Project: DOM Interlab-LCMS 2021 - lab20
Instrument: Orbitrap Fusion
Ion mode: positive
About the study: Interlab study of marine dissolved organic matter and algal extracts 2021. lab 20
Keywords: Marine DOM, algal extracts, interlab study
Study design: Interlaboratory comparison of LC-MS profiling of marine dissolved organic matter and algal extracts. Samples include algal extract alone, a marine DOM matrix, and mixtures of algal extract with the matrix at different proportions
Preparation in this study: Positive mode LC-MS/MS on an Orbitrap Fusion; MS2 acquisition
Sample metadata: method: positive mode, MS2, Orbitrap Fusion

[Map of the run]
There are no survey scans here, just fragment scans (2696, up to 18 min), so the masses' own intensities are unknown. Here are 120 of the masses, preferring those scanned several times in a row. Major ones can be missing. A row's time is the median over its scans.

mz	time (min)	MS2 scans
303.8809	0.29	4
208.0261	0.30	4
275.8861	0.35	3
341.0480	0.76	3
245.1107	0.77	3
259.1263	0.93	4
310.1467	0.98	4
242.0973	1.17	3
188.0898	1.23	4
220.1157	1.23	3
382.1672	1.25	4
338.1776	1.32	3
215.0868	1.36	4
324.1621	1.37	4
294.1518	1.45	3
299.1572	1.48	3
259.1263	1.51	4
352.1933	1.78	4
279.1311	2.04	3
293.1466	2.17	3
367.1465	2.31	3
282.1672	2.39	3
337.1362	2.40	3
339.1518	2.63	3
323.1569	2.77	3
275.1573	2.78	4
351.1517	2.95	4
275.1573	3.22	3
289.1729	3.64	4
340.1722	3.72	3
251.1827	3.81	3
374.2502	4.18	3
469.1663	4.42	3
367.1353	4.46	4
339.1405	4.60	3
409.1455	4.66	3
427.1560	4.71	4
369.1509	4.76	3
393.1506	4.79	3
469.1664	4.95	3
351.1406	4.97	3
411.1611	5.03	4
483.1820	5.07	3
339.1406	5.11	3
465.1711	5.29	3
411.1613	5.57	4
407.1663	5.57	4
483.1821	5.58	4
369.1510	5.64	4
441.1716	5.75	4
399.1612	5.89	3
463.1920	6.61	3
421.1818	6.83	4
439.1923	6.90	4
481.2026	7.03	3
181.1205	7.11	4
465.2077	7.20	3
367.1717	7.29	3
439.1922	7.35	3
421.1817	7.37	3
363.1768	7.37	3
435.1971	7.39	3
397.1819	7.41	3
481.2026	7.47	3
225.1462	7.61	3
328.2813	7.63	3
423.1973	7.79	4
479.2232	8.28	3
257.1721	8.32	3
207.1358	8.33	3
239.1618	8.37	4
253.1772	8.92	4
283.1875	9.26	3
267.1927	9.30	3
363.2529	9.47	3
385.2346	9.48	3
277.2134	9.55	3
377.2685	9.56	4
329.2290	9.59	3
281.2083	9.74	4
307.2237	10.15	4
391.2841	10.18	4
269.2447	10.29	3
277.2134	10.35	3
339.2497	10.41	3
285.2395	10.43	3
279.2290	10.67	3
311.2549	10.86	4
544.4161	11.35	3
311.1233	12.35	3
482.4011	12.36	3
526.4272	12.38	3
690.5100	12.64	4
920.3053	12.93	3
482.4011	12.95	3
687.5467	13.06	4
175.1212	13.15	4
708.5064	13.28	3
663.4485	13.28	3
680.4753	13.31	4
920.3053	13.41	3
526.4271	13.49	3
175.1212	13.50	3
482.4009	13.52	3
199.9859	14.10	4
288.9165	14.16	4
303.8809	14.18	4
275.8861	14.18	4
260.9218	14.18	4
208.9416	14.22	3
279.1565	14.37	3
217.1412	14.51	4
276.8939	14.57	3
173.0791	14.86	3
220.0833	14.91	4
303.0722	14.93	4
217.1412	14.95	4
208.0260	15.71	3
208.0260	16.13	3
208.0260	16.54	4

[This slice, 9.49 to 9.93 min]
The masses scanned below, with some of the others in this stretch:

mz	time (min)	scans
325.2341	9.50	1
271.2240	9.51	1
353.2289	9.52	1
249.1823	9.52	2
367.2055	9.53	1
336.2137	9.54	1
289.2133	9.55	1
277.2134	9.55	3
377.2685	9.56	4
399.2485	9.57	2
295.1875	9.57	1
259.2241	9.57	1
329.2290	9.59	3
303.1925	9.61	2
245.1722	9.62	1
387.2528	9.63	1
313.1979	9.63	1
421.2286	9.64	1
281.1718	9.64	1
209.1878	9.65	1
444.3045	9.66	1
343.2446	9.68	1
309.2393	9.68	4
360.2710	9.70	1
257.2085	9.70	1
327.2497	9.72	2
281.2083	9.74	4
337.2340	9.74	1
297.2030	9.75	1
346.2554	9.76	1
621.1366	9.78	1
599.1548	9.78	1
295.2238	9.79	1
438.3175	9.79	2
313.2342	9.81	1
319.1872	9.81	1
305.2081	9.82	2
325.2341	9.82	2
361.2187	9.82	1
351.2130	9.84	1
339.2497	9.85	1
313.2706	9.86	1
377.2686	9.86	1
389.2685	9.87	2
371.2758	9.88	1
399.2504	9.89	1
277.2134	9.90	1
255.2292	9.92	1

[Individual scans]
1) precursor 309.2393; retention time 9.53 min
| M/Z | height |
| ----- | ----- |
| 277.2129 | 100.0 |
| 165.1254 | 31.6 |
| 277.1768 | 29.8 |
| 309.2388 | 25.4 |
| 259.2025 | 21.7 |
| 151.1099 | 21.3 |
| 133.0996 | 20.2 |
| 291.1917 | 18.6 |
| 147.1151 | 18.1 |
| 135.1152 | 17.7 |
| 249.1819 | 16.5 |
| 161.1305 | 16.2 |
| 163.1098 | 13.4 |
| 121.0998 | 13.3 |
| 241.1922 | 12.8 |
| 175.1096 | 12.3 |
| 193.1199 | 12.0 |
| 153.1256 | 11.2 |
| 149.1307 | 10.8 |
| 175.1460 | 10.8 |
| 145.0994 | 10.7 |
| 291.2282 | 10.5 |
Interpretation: The ion is C19H33O3+.
Assigned peaks:
121.0998 = C9H13+ (loss of C10H20O3)
133.0996 = C10H13+ (loss of C9H20O3)
135.1152 = C10H15+ (loss of C9H18O3)
145.0994 = C11H13+
147.1151 = C11H15+ (loss of C8H18O3)
149.1307 = C11H17+ (loss of C8H16O3)
151.1099 = C10H15O+ (loss of C9H18O2)
153.1256 = C10H17O+ (loss of C9H16O2)
161.1305 = C12H17+ (loss of C7H16O3)
163.1098 = C11H15O+ (loss of C8H18O2)
165.1254 = C11H17O+ (loss of C8H16O2)
175.1460 = C13H19+ (loss of C6H14O3)
193.1199 = C12H17O2+ (loss of C7H16O)
241.1922 = C18H25+
249.1819 = C16H25O2+ (loss of C3H8O)
259.2025 = C18H27O+
277.2129 = C18H29O2+ (loss of CH4O)
291.2282 = C19H31O2+ (loss of H2O)
309.2388 = precursor

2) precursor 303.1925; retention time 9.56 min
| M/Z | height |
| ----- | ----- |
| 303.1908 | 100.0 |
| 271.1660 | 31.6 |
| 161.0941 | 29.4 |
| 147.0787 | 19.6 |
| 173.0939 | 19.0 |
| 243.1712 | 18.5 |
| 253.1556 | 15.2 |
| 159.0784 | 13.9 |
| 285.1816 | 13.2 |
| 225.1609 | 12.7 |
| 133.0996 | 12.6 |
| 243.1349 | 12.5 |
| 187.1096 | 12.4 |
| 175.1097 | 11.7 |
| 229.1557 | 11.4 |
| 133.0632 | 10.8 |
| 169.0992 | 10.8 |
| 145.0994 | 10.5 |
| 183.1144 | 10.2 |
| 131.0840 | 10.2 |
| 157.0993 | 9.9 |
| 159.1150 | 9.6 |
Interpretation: The ion is C19H27O3+.
Assigned peaks:
131.0840 = C10H11+ (loss of C9H16O3)
133.0632 = C9H9O+ (loss of C10H18O2)
133.0996 = C10H13+ (loss of C9H14O3)
145.0994 = C11H13+ (loss of C8H14O3)
147.0787 = C10H11O+ (loss of C9H16O2)
157.0993 = C12H13+ (loss of C7H14O3)
159.0784 = C11H11O+ (loss of C8H16O2)
159.1150 = C12H15+ (loss of C7H12O3)
161.0941 = C11H13O+ (loss of C8H14O2)
169.0992 = C13H13+ (loss of C6H14O3)
173.0939 = C12H13O+ (loss of C7H14O2)
175.1097 = C12H15O+ (loss of C7H12O2)
183.1144 = C14H15+ (loss of C5H12O3)
187.1096 = C13H15O+ (loss of C6H12O2)
225.1609 = C17H21+ (loss of C2H6O3)
229.1557 = C16H21O+ (loss of C3H6O2)
243.1349 = C16H19O2+ (loss of C3H8O)
243.1712 = C17H23O+ (loss of C2H4O2)
253.1556 = C18H21O+
271.1660 = C18H23O2+ (loss of CH4O)
285.1816 = C19H25O2+ (loss of H2O)
303.1908 = precursor

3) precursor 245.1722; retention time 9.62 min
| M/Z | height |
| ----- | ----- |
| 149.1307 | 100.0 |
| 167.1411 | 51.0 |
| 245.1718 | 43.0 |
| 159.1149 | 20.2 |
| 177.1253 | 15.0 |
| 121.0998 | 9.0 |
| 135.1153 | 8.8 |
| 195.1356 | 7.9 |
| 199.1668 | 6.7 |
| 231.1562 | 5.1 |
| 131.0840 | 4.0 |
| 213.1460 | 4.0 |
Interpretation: The ion is C13H25O4+.
Assigned peaks:
121.0998 = C9H13+
131.0840 = C10H11+
135.1153 = C10H15+
149.1307 = C11H17+
159.1149 = C12H15+
167.1411 = C11H19O+ (loss of C2H6O3)
177.1253 = C12H17O+
195.1356 = C12H19O2+
199.1668 = C12H23O2+ (loss of CH2O2)
213.1460 = C12H21O3+ (loss of CH4O)
231.1562 = C12H23O4+ (loss of CH2)
245.1718 = precursor

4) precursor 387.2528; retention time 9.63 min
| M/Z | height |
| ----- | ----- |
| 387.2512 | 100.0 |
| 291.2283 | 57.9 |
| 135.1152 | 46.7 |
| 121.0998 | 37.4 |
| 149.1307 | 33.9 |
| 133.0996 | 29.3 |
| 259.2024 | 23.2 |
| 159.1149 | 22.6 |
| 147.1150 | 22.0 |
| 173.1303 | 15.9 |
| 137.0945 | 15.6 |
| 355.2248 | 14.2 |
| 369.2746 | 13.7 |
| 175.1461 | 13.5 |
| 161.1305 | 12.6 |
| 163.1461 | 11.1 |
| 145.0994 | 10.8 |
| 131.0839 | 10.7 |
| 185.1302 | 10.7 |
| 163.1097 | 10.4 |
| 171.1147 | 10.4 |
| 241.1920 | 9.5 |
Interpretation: Low-mass fragments fit 173.1303 C13H17+, 171.1147 C13H15+, 163.1461 C12H19+, 163.1097 C11H15O+, 161.1305 C12H17+, 159.1149 C12H15+, 149.1307 C11H17+, 147.1150 C11H15+, 145.0994 C11H13+, 137.0945 C9H13O+, 135.1152 C10H15+, 133.0996 C10H13+, 131.0839 C10H11+, 121.0998 C9H13+. Formula candidates: C21H39O4S+ 0.42.

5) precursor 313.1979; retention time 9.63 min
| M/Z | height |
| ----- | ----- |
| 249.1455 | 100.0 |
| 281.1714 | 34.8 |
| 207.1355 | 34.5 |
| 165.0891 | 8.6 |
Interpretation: Tentative composition C17H29O5+.
Assigned peaks:
165.0891 = C10H13O2+ (loss of C7H16O3)
207.1355 = C13H19O2+ (loss of C4H10O3)
249.1455 = C15H21O3+
281.1714 = C16H25O4+ (loss of CH4O)

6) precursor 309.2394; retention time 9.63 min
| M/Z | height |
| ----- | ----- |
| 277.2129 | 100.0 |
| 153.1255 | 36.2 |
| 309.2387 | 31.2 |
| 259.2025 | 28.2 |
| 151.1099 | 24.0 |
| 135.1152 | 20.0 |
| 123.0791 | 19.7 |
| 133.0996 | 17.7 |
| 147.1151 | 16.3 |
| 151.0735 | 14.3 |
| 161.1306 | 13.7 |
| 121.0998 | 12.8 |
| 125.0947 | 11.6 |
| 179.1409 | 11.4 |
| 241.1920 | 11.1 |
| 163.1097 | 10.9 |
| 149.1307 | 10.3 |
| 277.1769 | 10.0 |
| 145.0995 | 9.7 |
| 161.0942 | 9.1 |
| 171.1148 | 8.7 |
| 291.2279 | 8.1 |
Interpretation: The ion is C19H33O3+. Class: Fatty Acyls.
Assigned peaks:
121.0998 = C9H13+ (loss of C10H20O3)
123.0791 = C8H11O+ (loss of C11H22O2)
125.0947 = C8H13O+ (loss of C11H20O2)
133.0996 = C10H13+ (loss of C9H20O3)
135.1152 = C10H15+ (loss of C9H18O3)
145.0995 = C11H13+
147.1151 = C11H15+ (loss of C8H18O3)
149.1307 = C11H17+ (loss of C8H16O3)
151.0735 = C9H11O2+ (loss of C10H22O)
151.1099 = C10H15O+ (loss of C9H18O2)
153.1255 = C10H17O+ (loss of C9H16O2)
161.0942 = C11H13O+
161.1306 = C12H17+ (loss of C7H16O3)
163.1097 = C11H15O+ (loss of C8H18O2)
179.1409 = C12H19O+ (loss of C7H14O2)
241.1920 = C18H25+
259.2025 = C18H27O+
277.2129 = C18H29O2+ (loss of CH4O)
291.2279 = C19H31O2+ (loss of H2O)
309.2387 = precursor

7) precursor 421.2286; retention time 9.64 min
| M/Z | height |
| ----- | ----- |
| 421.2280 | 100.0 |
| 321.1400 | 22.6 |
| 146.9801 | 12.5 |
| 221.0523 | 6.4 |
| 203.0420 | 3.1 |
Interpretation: Ion C18H39NaO7P+, likely [M+Na]+ of C18H39O7P; structure open. Class: Organic phosphoric acids and derivatives.
Ranked candidates for C18H39O7P [M+Na]+:
Tri(butoxyethyl)phosphate, CCCCOCCOP(=O)(OCCOCCCC)OCCOCCCC: 17%
none of these: 83%
Assigned peaks:
146.9801 = C2H5NaO4P+
203.0420 = C6H13NaO4P+
221.0523 = C6H15NaO5P+
321.1400 = C12H27NaO6P+ (loss of C6H12O)
421.2280 = precursor

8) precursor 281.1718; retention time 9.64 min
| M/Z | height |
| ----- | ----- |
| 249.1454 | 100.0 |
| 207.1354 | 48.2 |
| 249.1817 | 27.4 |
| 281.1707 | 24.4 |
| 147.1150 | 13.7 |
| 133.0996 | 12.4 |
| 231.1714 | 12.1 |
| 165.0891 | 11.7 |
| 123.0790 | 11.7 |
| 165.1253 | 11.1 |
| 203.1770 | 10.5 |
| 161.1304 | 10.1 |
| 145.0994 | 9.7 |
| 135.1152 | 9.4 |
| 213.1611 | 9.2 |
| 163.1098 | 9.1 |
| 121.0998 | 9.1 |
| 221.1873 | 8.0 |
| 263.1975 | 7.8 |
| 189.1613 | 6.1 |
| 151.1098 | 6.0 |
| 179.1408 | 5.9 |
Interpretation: The ion is C16H25O4+.
Assigned peaks:
121.0998 = C9H13+ (loss of C7H12O4)
123.0790 = C8H11O+ (loss of C8H14O3)
133.0996 = C10H13+ (loss of C6H12O4)
135.1152 = C10H15+ (loss of C6H10O4)
145.0994 = C11H13+ (loss of C5H12O4)
147.1150 = C11H15+ (loss of C5H10O4)
151.1098 = C10H15O+ (loss of C6H10O3)
161.1304 = C12H17+ (loss of C4H8O4)
163.1098 = C11H15O+ (loss of C5H10O3)
165.0891 = C10H13O2+ (loss of C6H12O2)
165.1253 = C11H17O+ (loss of C5H8O3)
179.1408 = C12H19O+ (loss of C4H6O3)
189.1613 = C14H21+ (loss of C2H4O4)
203.1770 = C15H23+ (loss of CH2O4)
207.1354 = C13H19O2+ (loss of C3H6O2)
249.1454 = C15H21O3+ (loss of CH4O)
281.1707 = precursor

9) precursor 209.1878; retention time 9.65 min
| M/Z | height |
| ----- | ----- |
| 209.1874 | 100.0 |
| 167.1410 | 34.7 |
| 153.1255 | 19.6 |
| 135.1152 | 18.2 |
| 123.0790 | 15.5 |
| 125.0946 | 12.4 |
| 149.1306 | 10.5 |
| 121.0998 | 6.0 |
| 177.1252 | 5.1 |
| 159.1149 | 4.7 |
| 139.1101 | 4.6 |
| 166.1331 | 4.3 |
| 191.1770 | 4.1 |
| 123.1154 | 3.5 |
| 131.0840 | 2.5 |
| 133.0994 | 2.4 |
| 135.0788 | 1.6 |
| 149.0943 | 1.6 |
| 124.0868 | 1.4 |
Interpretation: Ion C14H25O+, likely [M+H]+ of C14H24O; structure open.
Assigned peaks:
121.0998 = C9H13+ (loss of C5H12O)
123.0790 = C8H11O+ (loss of C6H14)
123.1154 = C9H15+ (loss of C5H10O)
125.0946 = C8H13O+ (loss of C6H12)
135.1152 = C10H15+ (loss of C4H10O)
139.1101 = C9H15O+ (loss of C5H10)
149.1306 = C11H17+ (loss of C3H8O)
153.1255 = C10H17O+ (loss of C4H8)
167.1410 = C11H19O+ (loss of C3H6)
191.1770 = C14H23+ (loss of H2O)
209.1874 = precursor

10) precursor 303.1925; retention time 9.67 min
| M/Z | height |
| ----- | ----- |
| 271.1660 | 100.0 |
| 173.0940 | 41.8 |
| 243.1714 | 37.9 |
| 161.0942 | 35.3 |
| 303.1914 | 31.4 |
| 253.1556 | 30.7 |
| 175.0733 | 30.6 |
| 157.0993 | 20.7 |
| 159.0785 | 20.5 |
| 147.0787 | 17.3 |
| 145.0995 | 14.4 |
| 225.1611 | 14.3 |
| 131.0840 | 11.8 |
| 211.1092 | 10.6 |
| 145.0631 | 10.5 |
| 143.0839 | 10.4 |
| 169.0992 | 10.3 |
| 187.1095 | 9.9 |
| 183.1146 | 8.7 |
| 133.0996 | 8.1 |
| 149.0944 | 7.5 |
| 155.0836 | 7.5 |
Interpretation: The ion is C19H27O3+.
Assigned peaks:
131.0840 = C10H11+ (loss of C9H16O3)
133.0996 = C10H13+ (loss of C9H14O3)
143.0839 = C11H11+ (loss of C8H16O3)
145.0631 = C10H9O+ (loss of C9H18O2)
145.0995 = C11H13+ (loss of C8H14O3)
147.0787 = C10H11O+ (loss of C9H16O2)
149.0944 = C10H13O+ (loss of C9H14O2)
155.0836 = C12H11+ (loss of C7H16O3)
157.0993 = C12H13+ (loss of C7H14O3)
159.0785 = C11H11O+ (loss of C8H16O2)
161.0942 = C11H13O+ (loss of C8H14O2)
169.0992 = C13H13+ (loss of C6H14O3)
173.0940 = C12H13O+ (loss of C7H14O2)
175.0733 = C11H11O2+ (loss of C8H16O)
183.1146 = C14H15+ (loss of C5H12O3)
187.1095 = C13H15O+ (loss of C6H12O2)
225.1611 = C17H21+ (loss of C2H6O3)
243.1714 = C17H23O+ (loss of C2H4O2)
253.1556 = C18H21O+
271.1660 = C18H23O2+ (loss of CH4O)
303.1914 = precursor

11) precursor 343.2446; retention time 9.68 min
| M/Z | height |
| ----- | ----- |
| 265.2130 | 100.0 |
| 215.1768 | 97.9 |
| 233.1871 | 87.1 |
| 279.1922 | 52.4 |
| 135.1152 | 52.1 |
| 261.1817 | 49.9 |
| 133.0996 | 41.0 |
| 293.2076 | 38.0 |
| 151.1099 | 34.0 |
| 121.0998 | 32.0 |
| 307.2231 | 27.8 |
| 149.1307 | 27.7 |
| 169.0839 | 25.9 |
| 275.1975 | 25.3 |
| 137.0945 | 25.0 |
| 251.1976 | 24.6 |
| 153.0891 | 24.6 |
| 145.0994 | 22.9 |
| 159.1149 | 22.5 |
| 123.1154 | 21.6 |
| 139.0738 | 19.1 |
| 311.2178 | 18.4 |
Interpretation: The ion is C19H35O5+.
Assigned peaks:
121.0998 = C9H13+
123.1154 = C9H15+
133.0996 = C10H13+
135.1152 = C10H15+
137.0945 = C9H13O+
139.0738 = C8H11O2+
145.0994 = C11H13+
149.1307 = C11H17+ (loss of C8H18O5)
151.1099 = C10H15O+ (loss of C9H20O4)
153.0891 = C9H13O2+ (loss of C10H22O3)
159.1149 = C12H15+
169.0839 = C9H13O3+ (loss of C10H22O2)
215.1768 = C16H23+
233.1871 = C16H25O+
251.1976 = C16H27O2+ (loss of C3H8O3)
261.1817 = C17H25O2+
265.2130 = C17H29O2+ (loss of C2H6O3)
275.1975 = C18H27O2+
279.1922 = C17H27O3+
293.2076 = C18H29O3+
307.2231 = C19H31O3+ (loss of 2 H2O)
311.2178 = C18H31O4+ (loss of CH4O)

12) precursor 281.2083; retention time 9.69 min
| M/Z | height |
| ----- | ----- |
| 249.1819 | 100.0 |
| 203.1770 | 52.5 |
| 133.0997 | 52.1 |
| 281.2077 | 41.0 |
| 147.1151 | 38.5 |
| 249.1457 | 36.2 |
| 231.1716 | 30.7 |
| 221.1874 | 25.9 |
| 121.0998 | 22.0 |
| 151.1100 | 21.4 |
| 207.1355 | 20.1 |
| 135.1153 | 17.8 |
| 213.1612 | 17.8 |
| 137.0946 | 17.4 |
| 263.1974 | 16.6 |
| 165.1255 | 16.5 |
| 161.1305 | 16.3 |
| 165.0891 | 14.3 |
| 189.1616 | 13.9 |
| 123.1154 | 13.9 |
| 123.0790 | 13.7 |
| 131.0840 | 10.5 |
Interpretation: Ion C17H29O3+, likely [M+H]+ of C17H28O3; structure open.
Assigned peaks:
121.0998 = C9H13+ (loss of C8H16O3)
123.0790 = C8H11O+ (loss of C9H18O2)
123.1154 = C9H15+ (loss of C8H14O3)
131.0840 = C10H11+
133.0997 = C10H13+ (loss of C7H16O3)
135.1153 = C10H15+ (loss of C7H14O3)
137.0946 = C9H13O+ (loss of C8H16O2)
147.1151 = C11H15+ (loss of C6H14O3)
151.1100 = C10H15O+ (loss of C7H14O2)
161.1305 = C12H17+ (loss of C5H12O3)
165.0891 = C10H13O2+ (loss of C7H16O)
165.1255 = C11H17O+ (loss of C6H12O2)
189.1616 = C14H21+ (loss of C3H8O3)
203.1770 = C15H23+ (loss of C2H6O3)
207.1355 = C13H19O2+ (loss of C4H10O)
213.1612 = C16H21+
221.1874 = C15H25O+ (loss of C2H4O2)
231.1716 = C16H23O+
249.1819 = C16H25O2+ (loss of CH4O)
263.1974 = C17H27O2+ (loss of H2O)
281.2077 = precursor

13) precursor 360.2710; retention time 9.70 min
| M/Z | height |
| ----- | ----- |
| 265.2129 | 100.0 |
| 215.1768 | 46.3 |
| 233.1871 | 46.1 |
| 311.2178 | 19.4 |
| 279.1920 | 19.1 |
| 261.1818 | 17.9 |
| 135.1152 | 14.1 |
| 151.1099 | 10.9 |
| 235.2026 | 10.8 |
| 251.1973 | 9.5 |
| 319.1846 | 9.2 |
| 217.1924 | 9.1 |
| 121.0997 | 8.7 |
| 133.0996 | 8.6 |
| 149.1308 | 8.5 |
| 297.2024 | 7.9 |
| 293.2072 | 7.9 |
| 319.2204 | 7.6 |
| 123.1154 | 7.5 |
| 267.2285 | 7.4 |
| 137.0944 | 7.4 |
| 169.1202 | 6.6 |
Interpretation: The ion is C19H38NO5+.
Assigned peaks:
121.0997 = C9H13+
123.1154 = C9H15+
133.0996 = C10H13+
135.1152 = C10H15+
137.0944 = C9H13O+
149.1308 = C11H17+
151.1099 = C10H15O+
169.1202 = C10H17O2+ (loss of C9H21NO3)
215.1768 = C16H23+
217.1924 = C16H25+
233.1871 = C16H25O+
235.2026 = C16H27O+
251.1973 = C16H27O2+
261.1818 = C17H25O2+
265.2129 = C17H29O2+
267.2285 = C17H31O2+ (loss of C2H7NO3)
279.1920 = C17H27O3+
293.2072 = C18H29O3+
297.2024 = C17H29O4+
311.2178 = C18H31O4+

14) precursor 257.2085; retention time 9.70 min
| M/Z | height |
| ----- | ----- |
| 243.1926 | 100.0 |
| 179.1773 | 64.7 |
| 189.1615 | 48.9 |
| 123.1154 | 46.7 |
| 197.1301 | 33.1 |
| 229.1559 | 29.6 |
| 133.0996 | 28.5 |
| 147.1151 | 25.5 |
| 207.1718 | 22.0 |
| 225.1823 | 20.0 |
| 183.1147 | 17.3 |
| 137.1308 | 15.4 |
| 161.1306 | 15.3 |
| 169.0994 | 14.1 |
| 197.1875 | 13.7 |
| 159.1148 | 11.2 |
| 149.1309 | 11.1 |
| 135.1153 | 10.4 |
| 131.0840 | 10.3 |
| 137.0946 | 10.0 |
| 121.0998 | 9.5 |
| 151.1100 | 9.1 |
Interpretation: Ion C15H29O3+, likely [M+H]+ of C15H28O3; structure open.
Assigned peaks:
121.0998 = C9H13+
123.1154 = C9H15+ (loss of C6H14O3)
131.0840 = C10H11+
133.0996 = C10H13+
135.1153 = C10H15+
137.0946 = C9H13O+
137.1308 = C10H17+ (loss of C5H12O3)
159.1148 = C12H15+
161.1306 = C12H17+
179.1773 = C13H23+ (loss of C2H6O3)
189.1615 = C14H21+
197.1875 = C13H25O+ (loss of C2H4O2)
207.1718 = C14H23O+
225.1823 = C14H25O2+ (loss of CH4O)
243.1926 = C14H27O3+ (loss of CH2)

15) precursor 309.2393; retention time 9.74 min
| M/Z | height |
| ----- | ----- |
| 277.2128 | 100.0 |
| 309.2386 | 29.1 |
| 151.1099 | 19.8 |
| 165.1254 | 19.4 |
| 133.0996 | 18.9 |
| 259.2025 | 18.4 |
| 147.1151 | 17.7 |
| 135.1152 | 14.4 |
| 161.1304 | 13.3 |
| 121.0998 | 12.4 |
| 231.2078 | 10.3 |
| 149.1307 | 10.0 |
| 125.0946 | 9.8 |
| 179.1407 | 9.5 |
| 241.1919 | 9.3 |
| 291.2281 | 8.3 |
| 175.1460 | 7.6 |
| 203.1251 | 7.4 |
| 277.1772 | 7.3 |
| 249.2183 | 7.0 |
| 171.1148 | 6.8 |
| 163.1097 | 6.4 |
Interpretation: The ion is C19H33O3+. Class: Fatty Acyls.
Assigned peaks:
121.0998 = C9H13+ (loss of C10H20O3)
125.0946 = C8H13O+ (loss of C11H20O2)
133.0996 = C10H13+ (loss of C9H20O3)
135.1152 = C10H15+ (loss of C9H18O3)
147.1151 = C11H15+ (loss of C8H18O3)
149.1307 = C11H17+ (loss of C8H16O3)
151.1099 = C10H15O+ (loss of C9H18O2)
161.1304 = C12H17+ (loss of C7H16O3)
163.1097 = C11H15O+ (loss of C8H18O2)
165.1254 = C11H17O+ (loss of C8H16O2)
175.1460 = C13H19+ (loss of C6H14O3)
179.1407 = C12H19O+ (loss of C7H14O2)
231.2078 = C17H27+ (loss of C2H6O3)
241.1919 = C18H25+
249.2183 = C17H29O+ (loss of C2H4O2)
259.2025 = C18H27O+
277.2128 = C18H29O2+ (loss of CH4O)
291.2281 = C19H31O2+ (loss of H2O)
309.2386 = precursor

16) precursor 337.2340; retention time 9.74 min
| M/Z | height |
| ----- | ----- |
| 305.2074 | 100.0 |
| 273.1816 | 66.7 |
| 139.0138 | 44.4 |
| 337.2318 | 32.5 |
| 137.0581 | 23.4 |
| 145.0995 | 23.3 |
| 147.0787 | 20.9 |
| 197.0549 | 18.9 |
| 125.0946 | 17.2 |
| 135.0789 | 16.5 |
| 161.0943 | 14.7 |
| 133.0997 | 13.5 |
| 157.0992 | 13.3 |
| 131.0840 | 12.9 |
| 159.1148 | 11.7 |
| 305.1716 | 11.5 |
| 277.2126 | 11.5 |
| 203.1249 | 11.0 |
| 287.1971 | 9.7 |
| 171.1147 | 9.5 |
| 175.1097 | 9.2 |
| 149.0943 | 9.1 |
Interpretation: Ion C20H33O4+, likely [M+H]+ of C20H32O4; structure open.
Assigned peaks:
125.0946 = C8H13O+
131.0840 = C10H11+
133.0997 = C10H13+
135.0789 = C9H11O+
137.0581 = C8H9O2+
145.0995 = C11H13+ (loss of C9H20O4)
147.0787 = C10H11O+ (loss of C10H22O3)
149.0943 = C10H13O+ (loss of C10H20O3)
157.0992 = C12H13+
159.1148 = C12H15+ (loss of C8H18O4)
161.0943 = C11H13O+ (loss of C9H20O3)
171.1147 = C13H15+
175.1097 = C12H15O+ (loss of C8H18O3)
203.1249 = C10H19O4+ (loss of C10H14)
273.1816 = C18H25O2+
277.2126 = C18H29O2+ (loss of C2H4O2)
287.1971 = C19H27O2+
305.2074 = C19H29O3+ (loss of CH4O)
337.2318 = precursor

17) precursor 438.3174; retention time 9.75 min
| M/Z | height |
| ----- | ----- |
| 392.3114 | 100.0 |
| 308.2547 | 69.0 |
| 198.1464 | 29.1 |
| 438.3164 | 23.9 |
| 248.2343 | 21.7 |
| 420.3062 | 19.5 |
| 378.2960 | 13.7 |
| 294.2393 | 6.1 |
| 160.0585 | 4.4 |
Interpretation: Ion C25H44NO5+, likely [M+H]+ of C25H43NO5; structure open.
Assigned peaks:
160.0585 = C6H10NO4+
198.1464 = C11H20NO2+
248.2343 = C17H30N+ (loss of C8H14O5)
294.2393 = C18H32NO2+ (loss of C7H12O3)
308.2547 = C19H34NO2+ (loss of C6H10O3)
378.2960 = C23H40NO3+ (loss of C2H4O2)
392.3114 = C24H42NO3+ (loss of CH2O2)
420.3062 = C25H42NO4+ (loss of H2O)
438.3164 = precursor

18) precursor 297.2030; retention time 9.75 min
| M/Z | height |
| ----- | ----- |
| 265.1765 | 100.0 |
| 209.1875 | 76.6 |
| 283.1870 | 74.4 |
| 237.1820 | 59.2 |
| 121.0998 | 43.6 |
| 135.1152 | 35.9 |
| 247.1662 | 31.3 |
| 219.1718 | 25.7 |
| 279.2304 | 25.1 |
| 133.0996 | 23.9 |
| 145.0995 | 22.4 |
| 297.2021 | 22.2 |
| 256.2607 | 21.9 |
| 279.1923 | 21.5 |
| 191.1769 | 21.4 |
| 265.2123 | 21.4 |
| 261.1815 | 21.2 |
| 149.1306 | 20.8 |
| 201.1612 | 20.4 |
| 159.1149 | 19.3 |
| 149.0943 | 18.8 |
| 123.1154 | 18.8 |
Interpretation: The ion is C17H29O4+.
Assigned peaks:
121.0998 = C9H13+ (loss of C8H16O4)
123.1154 = C9H15+ (loss of C8H14O4)
133.0996 = C10H13+ (loss of C7H16O4)
135.1152 = C10H15+ (loss of C7H14O4)
145.0995 = C11H13+
149.0943 = C10H13O+ (loss of C7H16O3)
149.1306 = C11H17+ (loss of C6H12O4)
159.1149 = C12H15+
191.1769 = C14H23+ (loss of C3H6O4)
201.1612 = C15H21+
209.1875 = C14H25O+ (loss of C3H4O3)
219.1718 = C15H23O+ (loss of C2H6O3)
237.1820 = C15H25O2+ (loss of C2H4O2)
247.1662 = C16H23O2+
261.1815 = C17H25O2+ (loss of 2 H2O)
265.1765 = C16H25O3+ (loss of CH4O)
279.1923 = C17H27O3+ (loss of H2O)
283.1870 = C16H27O4+ (loss of CH2)
297.2021 = precursor

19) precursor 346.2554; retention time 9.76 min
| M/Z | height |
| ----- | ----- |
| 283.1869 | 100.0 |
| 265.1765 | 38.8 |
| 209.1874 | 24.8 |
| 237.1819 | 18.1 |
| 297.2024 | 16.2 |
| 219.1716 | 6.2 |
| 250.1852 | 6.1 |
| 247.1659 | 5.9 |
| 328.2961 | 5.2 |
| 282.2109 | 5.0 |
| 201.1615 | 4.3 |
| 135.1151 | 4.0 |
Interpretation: Ion C18H36NO5+, likely [M+NH4]+ of C18H32O5; structure open.
Assigned peaks:
135.1151 = C10H15+
201.1615 = C15H21+
209.1874 = C14H25O+ (loss of C4H11NO4)
219.1716 = C15H23O+
237.1819 = C15H25O2+
247.1659 = C16H23O2+
265.1765 = C16H25O3+
283.1869 = C16H27O4+
297.2024 = C17H29O4+

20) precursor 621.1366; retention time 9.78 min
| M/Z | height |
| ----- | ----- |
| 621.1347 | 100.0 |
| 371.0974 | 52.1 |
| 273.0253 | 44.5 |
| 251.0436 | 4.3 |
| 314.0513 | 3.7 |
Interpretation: Ion C30H32NaO9P2+, likely [M+Na]+ of C30H32O9P2; structure open. Class: Organic phosphoric acids and derivatives. This ion alone may not settle the call.

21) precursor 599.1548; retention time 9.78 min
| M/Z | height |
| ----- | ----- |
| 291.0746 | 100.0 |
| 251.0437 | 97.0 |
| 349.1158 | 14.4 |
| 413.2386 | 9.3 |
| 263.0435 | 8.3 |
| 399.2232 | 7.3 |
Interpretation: Elutes with scan 20, and together they fit one molecule, C30H32O9P2, as [M+Na]+ there and [M+H]+ here. That would make the ion C30H33O9P2+.
Ranked candidates for C30H32O9P2 [M+H]+:
CC(COP(=O)(Oc1ccccc1)Oc1ccccc1)OC(C)COP(=O)(Oc1ccccc1)Oc1ccccc1: 11%
O=P(OCCCOCCCOP(=O)(Oc1ccccc1)Oc1ccccc1)(Oc1ccccc1)Oc1ccccc1 (in silico): 6%
CC(COCC(C)OP(=O)(Oc1ccccc1)Oc1ccccc1)OP(=O)(Oc1ccccc1)Oc1ccccc1 (in silico): 4%
none of these: 79%
Assigned peaks:
251.0437 = C12H12O4P+
263.0435 = C13H12O4P+
291.0746 = C15H16O4P+
349.1158 = C18H22O5P+

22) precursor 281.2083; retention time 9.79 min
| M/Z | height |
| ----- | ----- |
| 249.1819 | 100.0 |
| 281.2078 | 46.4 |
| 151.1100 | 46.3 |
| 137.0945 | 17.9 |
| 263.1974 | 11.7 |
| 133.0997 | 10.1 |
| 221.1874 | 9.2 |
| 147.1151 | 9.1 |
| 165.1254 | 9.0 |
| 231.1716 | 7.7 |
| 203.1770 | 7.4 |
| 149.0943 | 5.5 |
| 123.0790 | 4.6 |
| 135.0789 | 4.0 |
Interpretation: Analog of Methyl jasmonate (CCC=CCC1C(=O)CCC1CC(=O)OC); mass difference +56.0626, +C4H8. Formula C17H28O3, [M+H]+. Treat the relationship as a lead only.
Assigned peaks:
123.0790 = C8H11O+ (loss of C9H18O2)
133.0997 = C10H13+ (loss of C7H16O3)
147.1151 = C11H15+ (loss of C6H14O3)
149.0943 = C10H13O+ (loss of C7H16O2)
151.1100 = C10H15O+ (loss of C7H14O2)
165.1254 = C11H17O+ (loss of C6H12O2)
203.1770 = C15H23+ (loss of C2H6O3)
221.1874 = C15H25O+ (loss of C2H4O2)
231.1716 = C16H23O+
249.1819 = C16H25O2+ (loss of CH4O)
263.1974 = C17H27O2+ (loss of H2O)
281.2078 = precursor

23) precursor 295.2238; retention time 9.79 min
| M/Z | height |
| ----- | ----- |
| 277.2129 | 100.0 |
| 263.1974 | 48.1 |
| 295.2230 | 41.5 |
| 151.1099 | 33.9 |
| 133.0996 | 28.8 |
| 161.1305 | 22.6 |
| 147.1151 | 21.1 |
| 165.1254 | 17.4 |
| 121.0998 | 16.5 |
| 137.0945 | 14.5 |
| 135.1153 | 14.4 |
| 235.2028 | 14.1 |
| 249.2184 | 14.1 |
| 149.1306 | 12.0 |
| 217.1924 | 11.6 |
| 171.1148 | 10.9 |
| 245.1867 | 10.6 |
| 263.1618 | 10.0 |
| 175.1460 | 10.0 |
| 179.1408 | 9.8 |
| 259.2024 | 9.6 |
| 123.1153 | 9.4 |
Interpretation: The ion is C18H31O3+.
Assigned peaks:
121.0998 = C9H13+ (loss of C9H18O3)
123.1153 = C9H15+ (loss of C9H16O3)
133.0996 = C10H13+ (loss of C8H18O3)
135.1153 = C10H15+ (loss of C8H16O3)
137.0945 = C9H13O+ (loss of C9H18O2)
147.1151 = C11H15+ (loss of C7H16O3)
149.1306 = C11H17+ (loss of C7H14O3)
151.1099 = C10H15O+ (loss of C8H16O2)
161.1305 = C12H17+ (loss of C6H14O3)
165.1254 = C11H17O+ (loss of C7H14O2)
175.1460 = C13H19+ (loss of C5H12O3)
179.1408 = C12H19O+ (loss of C6H12O2)
217.1924 = C16H25+ (loss of C2H6O3)
235.2028 = C16H27O+ (loss of C2H4O2)
245.1867 = C17H25O+
249.2184 = C17H29O+ (loss of CH2O2)
259.2024 = C18H27O+ (loss of 2 H2O)
263.1974 = C17H27O2+ (loss of CH4O)
277.2129 = C18H29O2+ (loss of H2O)
295.2230 = precursor

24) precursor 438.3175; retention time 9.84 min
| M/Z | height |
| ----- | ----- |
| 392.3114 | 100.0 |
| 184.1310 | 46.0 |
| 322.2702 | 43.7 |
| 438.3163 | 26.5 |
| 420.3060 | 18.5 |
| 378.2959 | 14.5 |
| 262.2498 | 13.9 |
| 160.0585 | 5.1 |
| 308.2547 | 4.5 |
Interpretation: Ion C25H44NO5+, likely [M+H]+ of C25H43NO5; structure open.
Assigned peaks:
160.0585 = C6H10NO4+
184.1310 = C10H18NO2+
262.2498 = C18H32N+ (loss of C7H12O5)
308.2547 = C19H34NO2+ (loss of C6H10O3)
322.2702 = C20H36NO2+ (loss of C5H8O3)
378.2959 = C23H40NO3+ (loss of C2H4O2)
392.3114 = C24H42NO3+ (loss of CH2O2)
420.3060 = C25H42NO4+ (loss of H2O)
438.3163 = precursor

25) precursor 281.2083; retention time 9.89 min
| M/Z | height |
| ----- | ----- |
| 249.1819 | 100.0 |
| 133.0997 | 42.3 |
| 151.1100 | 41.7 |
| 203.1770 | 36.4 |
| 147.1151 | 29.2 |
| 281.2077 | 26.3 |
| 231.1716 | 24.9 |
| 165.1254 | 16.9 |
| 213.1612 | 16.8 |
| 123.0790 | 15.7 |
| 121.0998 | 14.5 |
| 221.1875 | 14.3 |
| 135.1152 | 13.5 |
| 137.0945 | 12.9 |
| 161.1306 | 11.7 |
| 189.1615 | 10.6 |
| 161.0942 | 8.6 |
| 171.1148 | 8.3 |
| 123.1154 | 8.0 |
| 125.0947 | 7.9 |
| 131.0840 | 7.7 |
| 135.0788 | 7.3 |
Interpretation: The ion is C17H29O3+.
Assigned peaks:
121.0998 = C9H13+ (loss of C8H16O3)
123.0790 = C8H11O+ (loss of C9H18O2)
123.1154 = C9H15+ (loss of C8H14O3)
125.0947 = C8H13O+ (loss of C9H16O2)
131.0840 = C10H11+
133.0997 = C10H13+ (loss of C7H16O3)
135.0788 = C9H11O+ (loss of C8H18O2)
135.1152 = C10H15+ (loss of C7H14O3)
137.0945 = C9H13O+ (loss of C8H16O2)
147.1151 = C11H15+ (loss of C6H14O3)
151.1100 = C10H15O+ (loss of C7H14O2)
161.1306 = C12H17+ (loss of C5H12O3)
165.1254 = C11H17O+ (loss of C6H12O2)
189.1615 = C14H21+ (loss of C3H8O3)
203.1770 = C15H23+ (loss of C2H6O3)
213.1612 = C16H21+
221.1875 = C15H25O+ (loss of C2H4O2)
231.1716 = C16H23O+
249.1819 = C16H25O2+ (loss of CH4O)
281.2077 = precursor

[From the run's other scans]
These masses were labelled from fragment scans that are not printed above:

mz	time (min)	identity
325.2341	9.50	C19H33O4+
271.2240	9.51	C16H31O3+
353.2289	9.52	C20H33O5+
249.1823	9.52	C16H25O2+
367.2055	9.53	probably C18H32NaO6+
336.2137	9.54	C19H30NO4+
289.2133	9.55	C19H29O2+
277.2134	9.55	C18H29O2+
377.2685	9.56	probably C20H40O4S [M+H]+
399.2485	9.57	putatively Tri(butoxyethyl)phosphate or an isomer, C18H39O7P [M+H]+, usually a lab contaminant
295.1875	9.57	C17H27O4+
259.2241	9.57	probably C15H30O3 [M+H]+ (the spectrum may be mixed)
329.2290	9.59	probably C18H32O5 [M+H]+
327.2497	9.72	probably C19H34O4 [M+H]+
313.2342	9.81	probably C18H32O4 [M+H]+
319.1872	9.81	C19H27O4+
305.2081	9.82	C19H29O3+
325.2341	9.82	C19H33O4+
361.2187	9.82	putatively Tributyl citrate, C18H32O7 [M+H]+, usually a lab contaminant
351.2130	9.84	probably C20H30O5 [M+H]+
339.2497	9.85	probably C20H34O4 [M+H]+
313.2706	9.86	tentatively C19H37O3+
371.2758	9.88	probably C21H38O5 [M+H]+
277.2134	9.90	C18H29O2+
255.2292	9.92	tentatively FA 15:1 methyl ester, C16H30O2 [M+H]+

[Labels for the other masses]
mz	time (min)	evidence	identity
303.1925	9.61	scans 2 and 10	C19H27O3+
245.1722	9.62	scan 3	C13H25O4+
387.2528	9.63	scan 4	no label
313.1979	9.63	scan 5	tentatively C17H29O5+
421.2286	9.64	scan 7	probably C18H39O7P [M+Na]+
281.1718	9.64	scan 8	C16H25O4+
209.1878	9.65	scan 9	probably C14H24O [M+H]+
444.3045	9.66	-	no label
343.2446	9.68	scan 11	C19H35O5+
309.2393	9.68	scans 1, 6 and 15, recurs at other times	C19H33O3+ (perhaps background, or a peak's tail)
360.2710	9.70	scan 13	C19H38NO5+
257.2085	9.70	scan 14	probably C15H28O3 [M+H]+
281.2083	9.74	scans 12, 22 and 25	probably C17H28O3 [M+H]+
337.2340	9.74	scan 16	probably C20H32O4 [M+H]+
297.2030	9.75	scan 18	C17H29O4+
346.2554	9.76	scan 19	probably C18H32O5 [M+NH4]+
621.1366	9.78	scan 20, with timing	probably [M+Na]+ of the molecule that gives 599.1548 (C30H32O9P2)
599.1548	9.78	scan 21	probably C30H32O9P2 [M+H]+
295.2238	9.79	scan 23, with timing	probably [M+H-H2O]+ of the molecule that gives 313.2342 (C18H32O4)
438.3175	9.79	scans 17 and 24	probably C25H43NO5 [M+H]+
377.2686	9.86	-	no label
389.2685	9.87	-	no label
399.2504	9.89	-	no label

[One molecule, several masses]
- At 9.78 min, 2 masses probably come from one molecule, C30H32O9P2: 599.1548 [M+H]+ and 621.1366 [M+Na]+.
- At 9.81 min, 2 masses probably come from one molecule, C18H32O4: 313.2342 [M+H]+ and 295.2238 [M+H-H2O]+.